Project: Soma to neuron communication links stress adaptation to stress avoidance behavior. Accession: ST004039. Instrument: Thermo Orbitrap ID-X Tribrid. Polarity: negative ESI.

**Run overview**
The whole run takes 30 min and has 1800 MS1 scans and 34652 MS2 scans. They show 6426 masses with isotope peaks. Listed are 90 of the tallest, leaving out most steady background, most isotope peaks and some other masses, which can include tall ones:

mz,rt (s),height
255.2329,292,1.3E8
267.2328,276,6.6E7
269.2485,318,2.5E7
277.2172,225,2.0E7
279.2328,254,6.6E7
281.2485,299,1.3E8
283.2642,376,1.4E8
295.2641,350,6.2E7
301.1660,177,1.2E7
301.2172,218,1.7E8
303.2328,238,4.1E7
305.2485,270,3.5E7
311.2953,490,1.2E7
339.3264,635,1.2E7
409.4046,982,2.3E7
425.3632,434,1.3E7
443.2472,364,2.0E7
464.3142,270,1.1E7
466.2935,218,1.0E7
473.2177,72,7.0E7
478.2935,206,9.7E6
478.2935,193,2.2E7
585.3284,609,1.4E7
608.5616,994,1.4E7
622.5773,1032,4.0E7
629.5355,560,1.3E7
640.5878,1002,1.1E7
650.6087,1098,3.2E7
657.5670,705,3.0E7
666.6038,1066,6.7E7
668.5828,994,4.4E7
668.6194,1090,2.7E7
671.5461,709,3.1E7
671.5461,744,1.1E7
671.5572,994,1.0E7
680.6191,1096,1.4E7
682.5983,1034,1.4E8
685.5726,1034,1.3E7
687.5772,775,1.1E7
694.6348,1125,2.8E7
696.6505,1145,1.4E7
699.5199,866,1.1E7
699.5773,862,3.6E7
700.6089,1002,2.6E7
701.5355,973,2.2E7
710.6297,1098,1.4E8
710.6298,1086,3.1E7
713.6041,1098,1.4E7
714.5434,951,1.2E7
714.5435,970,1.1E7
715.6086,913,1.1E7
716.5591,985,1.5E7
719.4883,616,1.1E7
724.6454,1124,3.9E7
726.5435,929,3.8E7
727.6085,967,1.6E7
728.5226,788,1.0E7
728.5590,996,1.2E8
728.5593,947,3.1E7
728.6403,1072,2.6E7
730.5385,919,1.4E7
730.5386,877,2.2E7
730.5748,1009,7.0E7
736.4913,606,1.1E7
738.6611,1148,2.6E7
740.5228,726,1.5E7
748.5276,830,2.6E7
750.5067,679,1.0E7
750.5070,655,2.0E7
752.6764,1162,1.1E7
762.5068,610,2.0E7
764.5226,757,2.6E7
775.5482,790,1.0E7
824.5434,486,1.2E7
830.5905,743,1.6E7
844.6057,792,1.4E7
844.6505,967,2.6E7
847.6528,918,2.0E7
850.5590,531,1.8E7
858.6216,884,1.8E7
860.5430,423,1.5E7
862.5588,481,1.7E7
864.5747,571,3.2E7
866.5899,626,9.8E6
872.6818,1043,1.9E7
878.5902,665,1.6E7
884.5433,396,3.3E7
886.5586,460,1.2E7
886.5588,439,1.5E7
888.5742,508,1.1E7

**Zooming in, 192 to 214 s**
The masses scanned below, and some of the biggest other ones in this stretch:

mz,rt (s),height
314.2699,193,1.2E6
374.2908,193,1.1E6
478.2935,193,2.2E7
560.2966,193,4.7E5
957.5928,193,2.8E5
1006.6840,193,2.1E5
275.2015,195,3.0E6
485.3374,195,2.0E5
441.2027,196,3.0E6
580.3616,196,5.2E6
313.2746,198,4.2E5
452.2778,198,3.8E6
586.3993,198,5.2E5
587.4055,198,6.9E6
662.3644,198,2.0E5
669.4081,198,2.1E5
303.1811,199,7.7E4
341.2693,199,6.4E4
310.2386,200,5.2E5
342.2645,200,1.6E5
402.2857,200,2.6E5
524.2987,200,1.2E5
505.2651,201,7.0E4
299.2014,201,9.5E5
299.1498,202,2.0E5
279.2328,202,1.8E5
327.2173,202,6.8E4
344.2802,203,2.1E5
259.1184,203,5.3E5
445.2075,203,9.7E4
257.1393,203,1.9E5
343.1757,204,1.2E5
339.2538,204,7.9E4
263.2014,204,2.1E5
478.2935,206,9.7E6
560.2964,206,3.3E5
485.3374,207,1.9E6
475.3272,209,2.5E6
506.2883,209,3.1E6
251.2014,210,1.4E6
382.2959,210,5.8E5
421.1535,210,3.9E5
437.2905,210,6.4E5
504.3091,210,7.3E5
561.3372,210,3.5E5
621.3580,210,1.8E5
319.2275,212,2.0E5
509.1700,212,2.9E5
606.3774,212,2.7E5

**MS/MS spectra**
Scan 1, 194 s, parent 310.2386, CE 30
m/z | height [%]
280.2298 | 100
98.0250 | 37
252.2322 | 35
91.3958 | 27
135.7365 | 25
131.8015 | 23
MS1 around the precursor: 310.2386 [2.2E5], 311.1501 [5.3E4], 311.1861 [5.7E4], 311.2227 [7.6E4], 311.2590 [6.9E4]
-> Composition C18H32NO3-; not identified further. A better scan would help confirm this.

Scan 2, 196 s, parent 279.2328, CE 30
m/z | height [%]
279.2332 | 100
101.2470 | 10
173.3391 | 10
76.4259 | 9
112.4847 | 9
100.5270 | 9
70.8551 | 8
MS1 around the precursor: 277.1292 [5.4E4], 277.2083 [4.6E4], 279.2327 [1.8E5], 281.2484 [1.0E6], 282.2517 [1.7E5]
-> Composition C18H31O2-; not identified further. A better scan would help confirm this.

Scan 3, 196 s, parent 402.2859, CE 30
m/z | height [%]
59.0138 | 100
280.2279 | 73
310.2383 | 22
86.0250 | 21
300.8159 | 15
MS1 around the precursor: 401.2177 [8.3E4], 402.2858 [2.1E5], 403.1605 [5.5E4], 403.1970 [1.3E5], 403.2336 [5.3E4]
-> Composition C21H40NO6-; not identified further. A better scan would help confirm this. (p = 0.92).
Fragment ions: 310.2383 = C18H32NO3- | 280.2279 = C17H30NO2- | 86.0250 = C3H4NO2- | 59.0138 = C2H3O2-

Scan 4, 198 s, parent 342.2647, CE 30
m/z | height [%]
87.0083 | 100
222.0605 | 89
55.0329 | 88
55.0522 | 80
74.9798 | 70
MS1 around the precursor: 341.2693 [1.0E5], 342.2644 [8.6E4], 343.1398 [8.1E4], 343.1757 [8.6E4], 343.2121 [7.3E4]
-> Ion formula probably C19H36NO4-. Much of the strong signal is not assigned to this ion.

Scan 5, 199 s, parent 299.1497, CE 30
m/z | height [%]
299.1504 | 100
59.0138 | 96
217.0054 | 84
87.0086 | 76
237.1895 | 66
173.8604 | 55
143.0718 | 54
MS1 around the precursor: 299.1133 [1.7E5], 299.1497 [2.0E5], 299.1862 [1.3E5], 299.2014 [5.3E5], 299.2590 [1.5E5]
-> Composition C15H23O6-; not identified further. Another ion of the same compound would help confirm this. (p = 0.95).
Fragment ions: 299.1504 = C15H23O6- (precursor) | 143.0718 = C7H11O3- | 87.0086 = C3H3O3- | 59.0138 = C2H3O2-

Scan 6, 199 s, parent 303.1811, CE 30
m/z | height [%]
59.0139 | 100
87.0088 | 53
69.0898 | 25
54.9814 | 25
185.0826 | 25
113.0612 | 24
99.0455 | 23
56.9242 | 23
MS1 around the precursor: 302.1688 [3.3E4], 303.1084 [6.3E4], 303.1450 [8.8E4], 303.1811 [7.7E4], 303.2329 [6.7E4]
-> Ion formula probably C15H27O6-. (p = 0.66) The spectrum may be mixed.
Fragment ions: 185.0826 = C9H13O4- | 113.0612 = C6H9O2- | 99.0455 = C5H7O2- | 87.0088 = C3H3O3- | 59.0139 = C2H3O2-

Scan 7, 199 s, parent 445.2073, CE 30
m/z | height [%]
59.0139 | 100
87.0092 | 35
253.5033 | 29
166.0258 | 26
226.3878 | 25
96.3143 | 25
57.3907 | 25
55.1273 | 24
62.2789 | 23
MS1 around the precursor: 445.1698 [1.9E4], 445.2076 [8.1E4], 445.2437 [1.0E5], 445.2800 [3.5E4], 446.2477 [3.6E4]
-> Ion formula probably C21H33O10-. A better scan would help confirm this. The spectrum may be mixed.

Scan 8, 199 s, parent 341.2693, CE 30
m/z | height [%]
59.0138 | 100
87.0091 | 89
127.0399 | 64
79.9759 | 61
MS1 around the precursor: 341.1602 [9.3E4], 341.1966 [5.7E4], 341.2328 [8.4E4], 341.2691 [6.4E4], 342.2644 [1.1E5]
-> Ion formula probably C20H37O4-. (p = 0.86) The spectrum may be mixed.
Fragment ions: 127.0399 = C6H7O3- | 87.0091 = C3H3O3- | 59.0138 = C2H3O2-

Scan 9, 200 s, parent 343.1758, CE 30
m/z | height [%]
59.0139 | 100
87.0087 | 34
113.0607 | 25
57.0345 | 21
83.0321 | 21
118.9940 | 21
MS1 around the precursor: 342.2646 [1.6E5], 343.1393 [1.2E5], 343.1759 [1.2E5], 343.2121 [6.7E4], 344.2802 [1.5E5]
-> Composition C17H27O7-; not identified further. (p = 0.99).
Fragment ions: 113.0607 = C6H9O2- | 87.0087 = C3H3O3- | 59.0139 = C2H3O2- | 57.0345 = C3H5O-

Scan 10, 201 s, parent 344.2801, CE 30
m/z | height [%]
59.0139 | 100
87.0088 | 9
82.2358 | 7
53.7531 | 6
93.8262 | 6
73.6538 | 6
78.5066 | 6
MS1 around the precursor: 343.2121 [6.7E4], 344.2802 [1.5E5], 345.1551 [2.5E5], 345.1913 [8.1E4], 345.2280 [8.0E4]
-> Composition C19H38NO4-; not identified further. (p = 0.99).
Fragment ions: 87.0088 = C3H3O3- | 59.0139 = C2H3O2-

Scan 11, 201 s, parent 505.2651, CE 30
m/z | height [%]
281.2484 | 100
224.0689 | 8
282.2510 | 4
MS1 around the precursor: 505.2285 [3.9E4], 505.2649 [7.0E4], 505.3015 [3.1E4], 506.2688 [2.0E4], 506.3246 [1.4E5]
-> Ion formula probably C24H41O11-. Another ion of the same compound would help confirm this. (p = 0.63).
Fragment ions: 281.2484 = C18H33O2-

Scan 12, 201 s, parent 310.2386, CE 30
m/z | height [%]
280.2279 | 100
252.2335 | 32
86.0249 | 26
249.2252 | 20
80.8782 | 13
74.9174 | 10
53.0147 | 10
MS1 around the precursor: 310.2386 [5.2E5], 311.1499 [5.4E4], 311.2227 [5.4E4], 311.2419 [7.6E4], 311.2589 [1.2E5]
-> Comes out with scan 3, whose fragments include this mass, so it may be a piece broken off in the ion source. Going by this scan only: C18H32NO3-; most likely C18H33NO3 as [M-H]-. No structure assigned. (p = 0.94).
Structure candidates for C18H33NO3 [M-H]-, most likely first: 0.08 CCCCCCCCCCCCC=CC1OC(=O)NC1CO (in silico) | 0.04 C14-homoserine lactone, CCCCCCCCCCCCCC(=O)NC1CCOC1=O | 0.88 not listed
Fragment ions: 280.2279 = C17H30NO2- | 252.2335 = C16H30NO- | 86.0249 = C3H4NO2-

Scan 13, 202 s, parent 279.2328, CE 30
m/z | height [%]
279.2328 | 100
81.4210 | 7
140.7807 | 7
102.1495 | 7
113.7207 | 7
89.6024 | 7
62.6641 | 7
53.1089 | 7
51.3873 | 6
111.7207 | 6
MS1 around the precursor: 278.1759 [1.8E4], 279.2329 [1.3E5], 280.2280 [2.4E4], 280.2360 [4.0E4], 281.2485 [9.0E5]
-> Composition C18H31O2-; not identified further. A better scan would help confirm this.

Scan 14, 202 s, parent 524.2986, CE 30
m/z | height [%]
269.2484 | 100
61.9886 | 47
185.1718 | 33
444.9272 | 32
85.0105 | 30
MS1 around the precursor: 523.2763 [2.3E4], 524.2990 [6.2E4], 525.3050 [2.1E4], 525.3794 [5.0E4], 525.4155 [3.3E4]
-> Composition C24H47NO9P-; not identified further. Another ion of the same compound would help confirm this. (p = 0.96).
Fragment ions: 269.2484 = C17H33O2-

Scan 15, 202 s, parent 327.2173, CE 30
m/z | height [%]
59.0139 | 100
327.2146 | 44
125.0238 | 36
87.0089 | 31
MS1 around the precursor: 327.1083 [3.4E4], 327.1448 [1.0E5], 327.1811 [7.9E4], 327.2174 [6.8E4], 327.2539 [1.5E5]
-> Composition C18H31O5-; not identified further. (p = 0.98).
Fragment ions: 327.2146 = C18H31O5- (precursor) | 125.0238 = C6H5O3- | 87.0089 = C3H3O3- | 59.0139 = C2H3O2-

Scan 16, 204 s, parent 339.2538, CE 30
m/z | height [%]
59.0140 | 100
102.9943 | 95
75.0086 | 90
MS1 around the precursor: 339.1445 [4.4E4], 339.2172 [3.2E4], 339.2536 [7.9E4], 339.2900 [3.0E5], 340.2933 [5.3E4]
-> Composition C20H35O4-; not identified further. (p = 0.91).
Fragment ions: 75.0086 = C2H3O3- | 59.0140 = C2H3O2-

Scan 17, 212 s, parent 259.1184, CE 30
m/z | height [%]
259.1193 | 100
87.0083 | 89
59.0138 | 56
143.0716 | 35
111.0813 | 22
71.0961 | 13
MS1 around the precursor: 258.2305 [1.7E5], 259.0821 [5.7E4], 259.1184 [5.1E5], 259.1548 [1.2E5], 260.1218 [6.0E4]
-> Composition C12H19O6-; not identified further. (p = 0.96).
Fragment ions: 259.1193 = C12H19O6- (precursor) | 143.0716 = C7H11O3- | 111.0813 = C7H11O- | 87.0083 = C3H3O3- | 59.0138 = C2H3O2-

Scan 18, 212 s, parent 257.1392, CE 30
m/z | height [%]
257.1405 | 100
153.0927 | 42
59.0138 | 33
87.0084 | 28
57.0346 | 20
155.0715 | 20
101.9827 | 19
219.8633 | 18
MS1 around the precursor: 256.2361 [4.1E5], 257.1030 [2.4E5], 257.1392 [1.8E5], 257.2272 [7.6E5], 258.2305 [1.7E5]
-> Composition C13H21O5-; not identified further. (p = 1.00).
Fragment ions: 257.1405 = C13H21O5- (precursor) | 155.0715 = C8H11O3- | 153.0927 = C9H13O2- | 87.0084 = C3H3O3- | 59.0138 = C2H3O2- | 57.0346 = C3H5O-

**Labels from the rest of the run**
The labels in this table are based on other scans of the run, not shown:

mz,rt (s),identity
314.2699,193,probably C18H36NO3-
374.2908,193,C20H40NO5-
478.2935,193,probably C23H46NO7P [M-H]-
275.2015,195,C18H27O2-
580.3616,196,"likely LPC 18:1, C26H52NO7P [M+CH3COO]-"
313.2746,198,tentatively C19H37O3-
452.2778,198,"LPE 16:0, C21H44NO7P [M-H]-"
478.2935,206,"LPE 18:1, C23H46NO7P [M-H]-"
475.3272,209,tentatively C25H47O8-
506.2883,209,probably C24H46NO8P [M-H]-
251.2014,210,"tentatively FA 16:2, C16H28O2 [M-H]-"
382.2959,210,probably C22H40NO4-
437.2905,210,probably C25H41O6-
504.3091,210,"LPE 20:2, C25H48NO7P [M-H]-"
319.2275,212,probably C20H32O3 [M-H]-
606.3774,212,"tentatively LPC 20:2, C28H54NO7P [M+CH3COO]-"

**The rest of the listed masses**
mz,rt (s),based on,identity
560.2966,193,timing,probably [M-H+CH3COONa]- of the molecule that gives 478.2935 (C23H46NO7P)
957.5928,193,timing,probably [2M-H]- of the molecule that gives 478.2935 (C23H46NO7P)
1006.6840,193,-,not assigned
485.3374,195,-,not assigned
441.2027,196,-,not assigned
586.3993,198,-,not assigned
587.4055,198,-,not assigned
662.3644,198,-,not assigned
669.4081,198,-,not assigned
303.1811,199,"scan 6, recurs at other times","tentatively C15H27O6- (the spectrum may be mixed) (perhaps background, or a peak's tail)"
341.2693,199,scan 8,tentatively C20H37O4- (the spectrum may be mixed)
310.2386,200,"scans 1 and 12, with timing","C18H32NO3-, probably an in-source fragment of the molecule that gives 402.2857 (C21H40NO6-)"
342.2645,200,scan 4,tentatively C19H36NO4- (the spectrum may be mixed)
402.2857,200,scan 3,probably C21H40NO6-
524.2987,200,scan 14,probably C24H47NO9P-
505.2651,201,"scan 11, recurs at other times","tentatively C24H41O11- (perhaps background, or a peak's tail)"
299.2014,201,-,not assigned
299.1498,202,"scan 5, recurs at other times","probably C15H23O6- (perhaps background, or a peak's tail)"
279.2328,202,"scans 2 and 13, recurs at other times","probably C18H31O2- (perhaps background, or a peak's tail)"
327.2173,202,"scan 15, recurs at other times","C18H31O5- (perhaps background, or a peak's tail)"
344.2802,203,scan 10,C19H38NO4-
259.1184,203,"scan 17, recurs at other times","C12H19O6- (perhaps background, or a peak's tail)"
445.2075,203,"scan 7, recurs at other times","tentatively C21H33O10- (the spectrum may be mixed) (perhaps background, or a peak's tail)"
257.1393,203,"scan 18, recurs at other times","C13H21O5- (perhaps background, or a peak's tail)"
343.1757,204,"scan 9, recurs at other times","C17H27O7- (perhaps background, or a peak's tail)"
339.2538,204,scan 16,C20H35O4-
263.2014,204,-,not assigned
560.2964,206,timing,probably [M-H+CH3COONa]- of the molecule that gives 478.2935 (LPE 18:1)
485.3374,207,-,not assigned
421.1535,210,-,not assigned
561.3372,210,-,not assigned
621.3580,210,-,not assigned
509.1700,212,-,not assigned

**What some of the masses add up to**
- At 193 s, 3 masses probably come from one molecule, C23H46NO7P: 478.2935 [M-H]-, 560.2966 [M-H+CH3COONa]- and 957.5928 [2M-H]-.
- At 206 s, 2 masses probably come from one molecule, LPE 18:1 (C23H46NO7P): 478.2935 [M-H]- and 560.2964 [M-H+CH3COONa]-.